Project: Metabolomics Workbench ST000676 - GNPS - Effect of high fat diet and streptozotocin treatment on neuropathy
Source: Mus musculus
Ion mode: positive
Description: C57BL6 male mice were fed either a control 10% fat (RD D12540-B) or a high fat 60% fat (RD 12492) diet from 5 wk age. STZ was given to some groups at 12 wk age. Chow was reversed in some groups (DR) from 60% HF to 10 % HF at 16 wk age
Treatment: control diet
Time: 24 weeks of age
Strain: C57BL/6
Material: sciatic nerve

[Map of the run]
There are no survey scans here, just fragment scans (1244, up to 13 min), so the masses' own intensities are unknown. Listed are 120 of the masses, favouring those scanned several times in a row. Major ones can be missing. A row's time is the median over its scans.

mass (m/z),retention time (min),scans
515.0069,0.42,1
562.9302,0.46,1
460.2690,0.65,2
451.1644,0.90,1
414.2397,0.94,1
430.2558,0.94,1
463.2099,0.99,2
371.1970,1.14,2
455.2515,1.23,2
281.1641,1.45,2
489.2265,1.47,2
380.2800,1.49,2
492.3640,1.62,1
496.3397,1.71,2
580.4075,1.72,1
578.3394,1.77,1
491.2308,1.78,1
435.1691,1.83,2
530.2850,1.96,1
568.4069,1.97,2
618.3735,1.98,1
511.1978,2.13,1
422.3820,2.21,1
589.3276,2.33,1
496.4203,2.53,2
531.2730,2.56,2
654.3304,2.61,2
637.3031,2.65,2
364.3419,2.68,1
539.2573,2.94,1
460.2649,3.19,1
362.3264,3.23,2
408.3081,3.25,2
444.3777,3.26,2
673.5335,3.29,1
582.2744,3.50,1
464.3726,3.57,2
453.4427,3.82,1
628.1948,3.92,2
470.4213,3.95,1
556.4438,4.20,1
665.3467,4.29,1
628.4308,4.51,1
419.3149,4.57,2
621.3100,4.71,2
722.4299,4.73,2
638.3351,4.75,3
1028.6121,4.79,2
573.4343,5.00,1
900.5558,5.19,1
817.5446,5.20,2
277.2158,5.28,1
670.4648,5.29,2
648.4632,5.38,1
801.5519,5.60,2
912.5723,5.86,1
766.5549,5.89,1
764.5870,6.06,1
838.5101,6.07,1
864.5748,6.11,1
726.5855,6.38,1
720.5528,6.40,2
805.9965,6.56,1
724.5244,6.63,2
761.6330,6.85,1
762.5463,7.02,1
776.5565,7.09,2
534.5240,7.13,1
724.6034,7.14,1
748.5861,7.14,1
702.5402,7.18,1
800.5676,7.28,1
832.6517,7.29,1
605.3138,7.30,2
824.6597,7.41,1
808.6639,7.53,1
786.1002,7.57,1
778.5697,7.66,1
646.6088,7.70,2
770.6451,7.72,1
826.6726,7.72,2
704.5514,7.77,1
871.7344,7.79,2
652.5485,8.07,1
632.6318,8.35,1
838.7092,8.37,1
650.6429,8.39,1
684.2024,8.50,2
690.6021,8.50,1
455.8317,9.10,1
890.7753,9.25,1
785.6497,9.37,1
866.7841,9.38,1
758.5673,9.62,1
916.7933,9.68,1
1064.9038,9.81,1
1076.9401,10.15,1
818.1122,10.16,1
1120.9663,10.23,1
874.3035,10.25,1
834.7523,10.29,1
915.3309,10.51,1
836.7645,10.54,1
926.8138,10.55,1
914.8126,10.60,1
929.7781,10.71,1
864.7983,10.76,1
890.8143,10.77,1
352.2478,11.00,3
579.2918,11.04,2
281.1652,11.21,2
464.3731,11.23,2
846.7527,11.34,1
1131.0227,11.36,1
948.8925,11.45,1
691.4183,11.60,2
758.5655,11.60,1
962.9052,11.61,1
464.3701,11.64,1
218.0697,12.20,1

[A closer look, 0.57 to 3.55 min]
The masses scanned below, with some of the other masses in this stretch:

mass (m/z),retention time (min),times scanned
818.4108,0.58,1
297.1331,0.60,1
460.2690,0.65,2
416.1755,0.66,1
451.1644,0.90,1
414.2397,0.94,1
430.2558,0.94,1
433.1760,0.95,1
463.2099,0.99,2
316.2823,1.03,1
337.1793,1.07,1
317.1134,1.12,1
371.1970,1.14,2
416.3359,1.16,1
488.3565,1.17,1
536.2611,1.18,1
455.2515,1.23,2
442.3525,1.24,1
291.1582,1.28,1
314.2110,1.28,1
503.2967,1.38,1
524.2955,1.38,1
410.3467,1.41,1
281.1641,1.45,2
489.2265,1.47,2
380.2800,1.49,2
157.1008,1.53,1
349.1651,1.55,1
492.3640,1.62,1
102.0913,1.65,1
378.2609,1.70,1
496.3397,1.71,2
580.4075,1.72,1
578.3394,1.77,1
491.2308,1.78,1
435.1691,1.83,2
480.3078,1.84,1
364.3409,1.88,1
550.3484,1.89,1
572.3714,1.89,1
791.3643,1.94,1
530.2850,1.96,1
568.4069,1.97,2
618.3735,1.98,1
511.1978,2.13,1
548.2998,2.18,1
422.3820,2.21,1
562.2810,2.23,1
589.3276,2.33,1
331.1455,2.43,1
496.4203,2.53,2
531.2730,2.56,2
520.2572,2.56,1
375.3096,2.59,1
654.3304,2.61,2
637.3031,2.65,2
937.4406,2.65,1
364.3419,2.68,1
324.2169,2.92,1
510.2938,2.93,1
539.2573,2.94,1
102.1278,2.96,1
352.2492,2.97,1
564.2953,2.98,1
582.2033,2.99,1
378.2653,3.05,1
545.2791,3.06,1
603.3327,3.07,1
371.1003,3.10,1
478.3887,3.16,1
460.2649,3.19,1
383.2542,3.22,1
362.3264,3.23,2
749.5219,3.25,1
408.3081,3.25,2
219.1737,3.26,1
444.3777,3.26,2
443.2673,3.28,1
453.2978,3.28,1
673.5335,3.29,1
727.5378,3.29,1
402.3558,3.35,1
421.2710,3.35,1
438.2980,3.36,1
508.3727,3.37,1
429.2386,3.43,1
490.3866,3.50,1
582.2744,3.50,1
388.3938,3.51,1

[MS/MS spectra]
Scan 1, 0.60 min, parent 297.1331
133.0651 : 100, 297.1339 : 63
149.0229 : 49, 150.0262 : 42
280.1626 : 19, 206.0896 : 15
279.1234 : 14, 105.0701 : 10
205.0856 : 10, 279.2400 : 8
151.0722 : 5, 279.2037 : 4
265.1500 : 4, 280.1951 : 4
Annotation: Likely formula C15H20O6 ([M+H]+, ion C15H21O6+). (p = 0.93).
Peaks:
  m/z 297.1339 C15H21O6+ (precursor)
  m/z 279.1234 C15H19O5+ (H2O lost)
  m/z 205.0856 C12H13O3+ (C3H8O3 lost)
  m/z 149.0229 C8H5O3+
  m/z 133.0651 C9H9O+
  m/z 105.0701 C8H9+

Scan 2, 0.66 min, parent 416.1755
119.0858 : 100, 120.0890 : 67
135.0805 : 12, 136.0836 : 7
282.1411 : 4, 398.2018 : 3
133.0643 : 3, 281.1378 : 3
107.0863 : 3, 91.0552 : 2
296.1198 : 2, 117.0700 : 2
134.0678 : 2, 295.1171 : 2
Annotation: Fragments with one fitting formula: 135.0805 C9H11O+, 119.0858 C9H11+. No formula scored well. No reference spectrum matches.

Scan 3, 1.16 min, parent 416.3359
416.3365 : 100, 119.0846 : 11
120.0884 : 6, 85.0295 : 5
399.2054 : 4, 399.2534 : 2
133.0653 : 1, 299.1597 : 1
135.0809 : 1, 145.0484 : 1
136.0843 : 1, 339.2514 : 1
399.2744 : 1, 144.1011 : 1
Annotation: Lipid: CAR 16:0;O (C23H45NO5, [M+H]+).
Peaks:
  m/z 416.3365 C23H46NO5+ (precursor)
  m/z 339.2514 C20H35O4+
  m/z 145.0484 C6H9O4+
  m/z 144.1011 C7H14NO2+
  m/z 135.0809 C9H11O+
  m/z 133.0653 C9H9O+
  m/z 119.0846 C9H11+

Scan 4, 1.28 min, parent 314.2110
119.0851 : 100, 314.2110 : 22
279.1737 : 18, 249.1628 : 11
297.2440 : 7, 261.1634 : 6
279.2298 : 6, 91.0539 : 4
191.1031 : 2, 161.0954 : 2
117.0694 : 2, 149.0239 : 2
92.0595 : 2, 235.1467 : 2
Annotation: Likely formula C20H24O2 ([M+NH4]+, ion C20H28NO2+). (p = 0.79).
Peaks:
  m/z 314.2110 C20H28NO2+ (precursor)
  m/z 279.1737 C20H23O+ (H2O + NH3 lost)
  m/z 261.1634 C20H21+ (2 H2O + NH3 lost)
  m/z 249.1628 C19H21+
  m/z 119.0851 C9H11+
  m/z 91.0539 C7H7+

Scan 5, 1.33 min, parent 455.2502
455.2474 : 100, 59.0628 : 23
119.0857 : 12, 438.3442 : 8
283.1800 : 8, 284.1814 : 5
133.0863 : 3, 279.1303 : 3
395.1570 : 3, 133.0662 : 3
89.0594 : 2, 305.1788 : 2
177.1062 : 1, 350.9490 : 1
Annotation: Fragments with one fitting formula: 133.0863 C6H13O3+, 119.0857 C9H11+, 89.0594 C4H9O2+. No formula scored well. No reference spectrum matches.

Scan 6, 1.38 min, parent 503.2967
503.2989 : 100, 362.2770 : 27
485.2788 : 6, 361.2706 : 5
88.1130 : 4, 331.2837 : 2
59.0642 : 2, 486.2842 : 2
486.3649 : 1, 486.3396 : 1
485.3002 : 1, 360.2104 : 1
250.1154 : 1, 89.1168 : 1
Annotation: Precursor loses C2H8NO4P to 362.2770. Fragments with one fitting formula: 88.1130 C5H14N+. No formula scored well. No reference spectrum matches.

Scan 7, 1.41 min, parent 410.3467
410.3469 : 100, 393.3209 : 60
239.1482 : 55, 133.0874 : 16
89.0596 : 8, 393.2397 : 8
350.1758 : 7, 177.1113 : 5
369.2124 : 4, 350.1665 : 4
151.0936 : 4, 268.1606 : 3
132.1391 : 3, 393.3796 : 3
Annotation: Composition C21H48NO6+; not identified further. (p = 0.99). Likely class: Organooxygen compounds.
Peaks:
  m/z 410.3469 C21H48NO6+ (precursor)
  m/z 393.3209 C21H45O6+ (NH3 lost)
  m/z 239.1482 C10H23O6+

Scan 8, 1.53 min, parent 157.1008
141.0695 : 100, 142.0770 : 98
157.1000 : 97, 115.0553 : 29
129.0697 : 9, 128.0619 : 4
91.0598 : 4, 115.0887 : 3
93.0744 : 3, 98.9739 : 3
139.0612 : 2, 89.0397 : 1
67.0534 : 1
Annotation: Composition C12H13+; not identified further. (p = 1.00).
Peaks:
  m/z 157.1000 C12H13+ (precursor)
  m/z 142.0770 C11H10+•
  m/z 141.0695 C11H9+ (CH4 lost)
  m/z 129.0697 C10H9+ (C2H4 lost)

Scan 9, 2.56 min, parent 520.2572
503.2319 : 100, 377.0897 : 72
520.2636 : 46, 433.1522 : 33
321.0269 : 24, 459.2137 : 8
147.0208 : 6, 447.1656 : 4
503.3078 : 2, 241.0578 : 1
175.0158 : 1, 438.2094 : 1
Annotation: Best formula C28H39N3O4 as [M+K]+; not identified further.
Peaks:
  m/z 503.2319 C28H36KN2O4+ (NH3 lost)
  m/z 433.1522 C23H26KN2O4+ (C5H13N lost)
  m/z 377.0897 C19H18KN2O4+
  m/z 321.0269 C15H10KN2O4+
  m/z 147.0208 C7H8KO+

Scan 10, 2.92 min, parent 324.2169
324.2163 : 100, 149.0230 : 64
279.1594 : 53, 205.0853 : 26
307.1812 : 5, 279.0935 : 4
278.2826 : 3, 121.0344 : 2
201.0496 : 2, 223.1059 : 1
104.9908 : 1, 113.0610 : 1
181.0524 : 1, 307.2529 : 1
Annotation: Composition C18H30NO4+; not identified further. A better scan would help confirm this. (p = 0.96).
Peaks:
  m/z 324.2163 C18H30NO4+ (precursor)
  m/z 279.1594 C16H23O4+ (C2H7N lost)
  m/z 149.0230 C8H5O3+

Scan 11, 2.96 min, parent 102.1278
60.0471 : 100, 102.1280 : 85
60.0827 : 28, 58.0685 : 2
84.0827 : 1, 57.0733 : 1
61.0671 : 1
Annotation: Ion formula probably C6H16N+.

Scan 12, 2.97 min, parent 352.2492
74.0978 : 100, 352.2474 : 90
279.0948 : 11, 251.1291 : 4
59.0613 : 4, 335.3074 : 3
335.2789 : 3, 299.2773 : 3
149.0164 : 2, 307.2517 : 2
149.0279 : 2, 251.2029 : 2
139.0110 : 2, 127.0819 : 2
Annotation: Composition C20H34NO4+; not identified further. A better scan would help confirm this.

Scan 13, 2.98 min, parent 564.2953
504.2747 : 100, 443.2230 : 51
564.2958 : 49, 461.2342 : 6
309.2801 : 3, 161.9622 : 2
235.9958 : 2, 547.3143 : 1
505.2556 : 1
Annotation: Precursor loses C2H4O2 to 504.2747. Candidate ion formulas, none certain: C28H47NNaO7S+ 0.29; C33H42NO7+ 0.29. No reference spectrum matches.

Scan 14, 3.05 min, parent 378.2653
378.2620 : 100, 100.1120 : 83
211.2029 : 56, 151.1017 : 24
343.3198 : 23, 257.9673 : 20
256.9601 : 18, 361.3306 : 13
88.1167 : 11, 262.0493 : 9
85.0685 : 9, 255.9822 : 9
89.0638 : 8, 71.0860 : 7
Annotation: Ion formula probably C22H36NO4+. A better scan would help confirm this.

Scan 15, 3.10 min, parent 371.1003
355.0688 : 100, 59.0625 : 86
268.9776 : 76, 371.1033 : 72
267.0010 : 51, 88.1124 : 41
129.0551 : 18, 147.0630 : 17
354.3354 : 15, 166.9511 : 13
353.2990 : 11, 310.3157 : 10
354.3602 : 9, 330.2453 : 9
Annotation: Likely siloxane background ion. (p = 0.95)

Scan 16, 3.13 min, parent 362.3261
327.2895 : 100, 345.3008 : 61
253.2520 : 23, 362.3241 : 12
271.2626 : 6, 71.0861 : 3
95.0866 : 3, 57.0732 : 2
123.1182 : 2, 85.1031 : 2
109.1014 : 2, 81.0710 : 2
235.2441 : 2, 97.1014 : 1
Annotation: Probably MG 17:0, C20H40O4, as [M+NH4]+. (p = 0.83).
Peaks:
  m/z 362.3241 C20H44NO4+ (precursor)
  m/z 345.3008 C20H41O4+ (NH3 lost)
  m/z 327.2895 C20H39O3+ (H2O + NH3 lost)
  m/z 271.2626 C17H35O2+ (C3H9NO2 lost)
  m/z 253.2520 C17H33O+

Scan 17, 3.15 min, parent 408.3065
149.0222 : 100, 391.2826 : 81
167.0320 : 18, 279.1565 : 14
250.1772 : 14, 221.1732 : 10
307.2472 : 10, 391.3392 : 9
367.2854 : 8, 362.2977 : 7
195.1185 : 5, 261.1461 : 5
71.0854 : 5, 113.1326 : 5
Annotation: Fragments with one fitting formula: 113.1326 C8H17+, 71.0854 C5H11+. Candidate ion formulas, none certain: C22H43NNaO4+ 0.14. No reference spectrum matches.

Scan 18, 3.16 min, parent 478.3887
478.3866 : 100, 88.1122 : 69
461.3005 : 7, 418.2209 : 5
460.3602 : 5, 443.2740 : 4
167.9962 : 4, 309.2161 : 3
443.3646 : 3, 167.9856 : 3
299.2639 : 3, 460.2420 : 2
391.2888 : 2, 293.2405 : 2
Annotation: Ion formula probably C29H52NO4+. (p = 0.56). Likely class: Steroids and steroid derivatives.
Peaks:
  m/z 478.3866 C29H52NO4+ (precursor)
  m/z 88.1122 C5H14N+

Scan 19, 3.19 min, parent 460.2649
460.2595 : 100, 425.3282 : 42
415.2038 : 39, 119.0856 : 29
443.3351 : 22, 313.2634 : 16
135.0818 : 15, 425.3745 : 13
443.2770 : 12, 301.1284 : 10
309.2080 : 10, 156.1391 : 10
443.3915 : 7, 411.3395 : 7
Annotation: Fragments with one fitting formula: 119.0856 C9H11+. No formula scored well. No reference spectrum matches.

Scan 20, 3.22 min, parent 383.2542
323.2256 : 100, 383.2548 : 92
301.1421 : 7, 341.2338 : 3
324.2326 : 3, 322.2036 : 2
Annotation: Elutes with scan 16, and the two masses fit one molecule, C20H40O4, as [M+NH4]+ there and [M+K]+ here. That would make the ion C20H40KO4+.

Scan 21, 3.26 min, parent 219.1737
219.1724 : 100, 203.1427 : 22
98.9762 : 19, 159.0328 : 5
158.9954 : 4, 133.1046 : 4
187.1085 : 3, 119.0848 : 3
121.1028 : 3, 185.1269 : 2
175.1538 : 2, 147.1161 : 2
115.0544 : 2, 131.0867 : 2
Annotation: Composition C15H23O+; not identified further. A better scan would help confirm this.

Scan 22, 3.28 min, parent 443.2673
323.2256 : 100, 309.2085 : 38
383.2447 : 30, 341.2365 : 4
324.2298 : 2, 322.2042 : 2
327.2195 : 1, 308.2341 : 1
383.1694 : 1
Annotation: Candidate ion formulas, none certain: C20H45O6P2+ 0.12. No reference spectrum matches.

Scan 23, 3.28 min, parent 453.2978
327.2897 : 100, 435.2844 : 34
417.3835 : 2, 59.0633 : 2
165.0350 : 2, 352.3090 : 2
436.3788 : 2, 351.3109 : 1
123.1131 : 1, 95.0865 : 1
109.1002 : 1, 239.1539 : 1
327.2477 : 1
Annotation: Candidate ion formulas, none certain: C27H42NaO4+ 0.13. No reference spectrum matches.

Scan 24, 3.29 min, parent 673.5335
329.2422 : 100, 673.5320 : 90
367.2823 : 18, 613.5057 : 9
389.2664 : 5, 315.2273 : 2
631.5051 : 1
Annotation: Candidate ion formulas, none certain: C37H73N2O8+ 0.21. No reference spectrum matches.

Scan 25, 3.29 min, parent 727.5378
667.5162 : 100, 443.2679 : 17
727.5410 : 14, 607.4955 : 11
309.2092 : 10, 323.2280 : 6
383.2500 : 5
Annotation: Precursor loses C2H4O2 to 667.5162. Candidate ion formulas, none certain: C40H76N2O7P+ 0.15. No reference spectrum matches.

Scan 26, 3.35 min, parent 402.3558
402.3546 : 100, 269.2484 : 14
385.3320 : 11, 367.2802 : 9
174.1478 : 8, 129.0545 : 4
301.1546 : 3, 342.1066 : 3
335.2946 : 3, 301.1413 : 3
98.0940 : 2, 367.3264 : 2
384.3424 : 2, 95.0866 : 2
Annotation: Composition C23H48NO4+; not identified further. (p = 0.91).
Peaks:
  m/z 402.3546 C23H48NO4+ (precursor)
  m/z 385.3320 C23H45O4+ (NH3 lost)
  m/z 335.2946 C22H39O2+
  m/z 269.2484 C17H33O2+
  m/z 174.1478 C9H20NO2+
  m/z 129.0545 C6H9O3+

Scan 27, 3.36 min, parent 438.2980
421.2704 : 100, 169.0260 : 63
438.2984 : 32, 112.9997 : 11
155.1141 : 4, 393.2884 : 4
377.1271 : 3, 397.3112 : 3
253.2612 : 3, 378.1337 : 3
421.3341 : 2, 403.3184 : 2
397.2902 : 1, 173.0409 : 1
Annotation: Precursor loses NH3 to 421.2704. Candidate ion formulas, none certain: C21H45NO6P+ 0.42. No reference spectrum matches.

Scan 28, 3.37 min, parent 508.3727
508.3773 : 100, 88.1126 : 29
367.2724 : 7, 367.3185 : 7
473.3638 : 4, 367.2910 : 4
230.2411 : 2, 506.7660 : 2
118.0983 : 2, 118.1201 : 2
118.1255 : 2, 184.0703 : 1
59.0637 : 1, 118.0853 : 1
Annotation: Fragments with one fitting formula: 118.0983 C4H12N3O+, 88.1126 C5H14N+. No formula scored well. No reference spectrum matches.

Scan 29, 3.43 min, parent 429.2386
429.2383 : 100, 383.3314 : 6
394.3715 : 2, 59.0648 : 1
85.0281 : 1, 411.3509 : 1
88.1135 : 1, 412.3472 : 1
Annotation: Ion formula probably C24H38KO4+. Another ion of the same compound would help confirm this.

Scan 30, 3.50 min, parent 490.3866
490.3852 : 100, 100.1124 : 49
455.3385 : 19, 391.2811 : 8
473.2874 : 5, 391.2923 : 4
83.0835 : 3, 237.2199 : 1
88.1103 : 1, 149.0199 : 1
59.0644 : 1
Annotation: Likely formula C30H51NO4 ([M+H]+, ion C30H52NO4+). (p = 0.73).
Peaks:
  m/z 490.3852 C30H52NO4+ (precursor)
  m/z 100.1124 C6H14N+

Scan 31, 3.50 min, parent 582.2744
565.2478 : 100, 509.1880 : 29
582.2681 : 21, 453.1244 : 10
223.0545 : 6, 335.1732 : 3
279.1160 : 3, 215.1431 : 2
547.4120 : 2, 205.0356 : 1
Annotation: Ion formula probably C29H46NO7P2+. (p = 0.59).
Peaks:
  m/z 582.2681 C29H46NO7P2+ (precursor)
  m/z 565.2478 C29H43O7P2+ (NH3 lost)
  m/z 453.1244 C21H27O7P2+

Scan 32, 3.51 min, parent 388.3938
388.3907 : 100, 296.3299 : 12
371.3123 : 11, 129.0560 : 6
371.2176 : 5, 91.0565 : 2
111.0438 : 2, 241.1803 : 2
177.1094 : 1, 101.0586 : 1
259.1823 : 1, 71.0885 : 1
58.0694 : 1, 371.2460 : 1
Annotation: [M]+ of C27H50N; probably N-Benzyldimethylstearyl ammonium, CCCCCCCCCCCCCCCCCC[N+](C)(C)Cc1ccccc1 or a near isomer.

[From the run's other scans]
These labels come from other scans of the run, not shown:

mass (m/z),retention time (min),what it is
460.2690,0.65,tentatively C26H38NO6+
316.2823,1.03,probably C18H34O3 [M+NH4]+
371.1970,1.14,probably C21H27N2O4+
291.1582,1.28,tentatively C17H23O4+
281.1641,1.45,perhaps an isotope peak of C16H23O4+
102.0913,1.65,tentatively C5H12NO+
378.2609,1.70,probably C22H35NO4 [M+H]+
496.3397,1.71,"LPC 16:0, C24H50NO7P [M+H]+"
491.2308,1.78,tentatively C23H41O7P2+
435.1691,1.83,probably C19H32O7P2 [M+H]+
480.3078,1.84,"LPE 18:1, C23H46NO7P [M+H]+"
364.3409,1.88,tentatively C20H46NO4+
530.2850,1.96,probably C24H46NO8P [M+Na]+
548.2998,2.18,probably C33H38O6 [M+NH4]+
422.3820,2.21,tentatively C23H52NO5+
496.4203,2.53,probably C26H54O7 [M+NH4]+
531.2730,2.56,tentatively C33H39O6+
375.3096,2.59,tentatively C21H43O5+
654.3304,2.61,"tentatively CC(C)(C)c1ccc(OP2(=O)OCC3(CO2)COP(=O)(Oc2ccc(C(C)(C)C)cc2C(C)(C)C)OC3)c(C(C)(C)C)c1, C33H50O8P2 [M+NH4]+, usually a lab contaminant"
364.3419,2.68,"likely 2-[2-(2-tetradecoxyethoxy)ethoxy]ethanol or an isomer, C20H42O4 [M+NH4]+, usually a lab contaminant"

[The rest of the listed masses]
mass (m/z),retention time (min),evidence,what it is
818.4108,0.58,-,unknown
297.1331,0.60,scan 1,probably C15H20O6 [M+H]+
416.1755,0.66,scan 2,unknown
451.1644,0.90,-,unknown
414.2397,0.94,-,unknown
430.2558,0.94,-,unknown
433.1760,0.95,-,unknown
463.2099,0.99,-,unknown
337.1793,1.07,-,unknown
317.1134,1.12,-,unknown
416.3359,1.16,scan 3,"CAR 16:0;O, C23H45NO5 [M+H]+"
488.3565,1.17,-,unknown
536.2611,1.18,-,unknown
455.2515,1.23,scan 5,unknown
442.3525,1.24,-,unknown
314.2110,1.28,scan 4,probably C20H24O2 [M+NH4]+
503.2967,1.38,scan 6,unknown
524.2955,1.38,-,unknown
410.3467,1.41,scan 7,C21H48NO6+
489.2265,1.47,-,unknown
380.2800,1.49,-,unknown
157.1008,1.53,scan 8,C12H13+
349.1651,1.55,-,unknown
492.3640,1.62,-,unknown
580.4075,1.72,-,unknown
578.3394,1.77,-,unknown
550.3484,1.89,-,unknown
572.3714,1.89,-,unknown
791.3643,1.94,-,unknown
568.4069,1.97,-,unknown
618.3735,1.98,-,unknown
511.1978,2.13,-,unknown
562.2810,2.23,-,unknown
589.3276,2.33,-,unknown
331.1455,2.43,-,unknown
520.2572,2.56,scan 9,probably C28H39N3O4 [M+K]+
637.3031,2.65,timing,"probably [M+H]+ of the molecule that gives 654.3304 (C33H50O8P2), usually a lab contaminant"
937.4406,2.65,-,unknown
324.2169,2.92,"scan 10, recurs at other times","probably C18H30NO4+ (perhaps background, or a peak's tail)"
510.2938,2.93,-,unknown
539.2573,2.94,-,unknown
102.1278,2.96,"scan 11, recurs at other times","tentatively C6H16N+ (perhaps background, or a peak's tail)"
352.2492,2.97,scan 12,probably C20H34NO4+
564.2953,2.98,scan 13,unknown
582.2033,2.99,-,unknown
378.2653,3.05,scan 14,tentatively C22H36NO4+
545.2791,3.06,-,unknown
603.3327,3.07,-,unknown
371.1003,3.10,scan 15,probably a siloxane background ion
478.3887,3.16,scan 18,tentatively C29H52NO4+
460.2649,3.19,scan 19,unknown
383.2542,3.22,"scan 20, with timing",probably [M+K]+ of the molecule that gives 362.3264 (likely MG 17:0)
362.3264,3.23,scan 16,"likely MG 17:0, C20H40O4 [M+NH4]+"
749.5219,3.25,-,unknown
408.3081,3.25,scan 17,unknown
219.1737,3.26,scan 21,probably C15H23O+
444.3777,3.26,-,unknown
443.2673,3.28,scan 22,unknown
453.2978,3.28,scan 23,unknown
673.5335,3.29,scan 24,unknown
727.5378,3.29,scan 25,unknown
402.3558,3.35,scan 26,C23H48NO4+
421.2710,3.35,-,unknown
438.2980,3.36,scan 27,unknown
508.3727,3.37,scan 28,unknown
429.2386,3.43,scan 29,tentatively C24H38KO4+
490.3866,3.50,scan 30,probably C30H51NO4 [M+H]+
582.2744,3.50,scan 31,tentatively C29H46NO7P2+
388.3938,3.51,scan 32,"likely N-Benzyldimethylstearyl ammonium or an isomer, C27H50N [M]+, usually a lab contaminant"

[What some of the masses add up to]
- At 2.61 min, 2 masses probably come from one molecule, tentatively CC(C)(C)c1ccc(OP2(=O)OCC3(CO2)COP(=O)(Oc2ccc(C(C)(C)C)cc2C(C)(C)C)OC3)c(C(C)(C)C)c1 (C33H50O8P2), usually a lab contaminant: 654.3304 [M+NH4]+ and 637.3031 [M+H]+.
- At 3.23 min, 2 masses probably come from one molecule, likely MG 17:0 (C20H40O4): 362.3264 [M+NH4]+ and 383.2542 [M+K]+.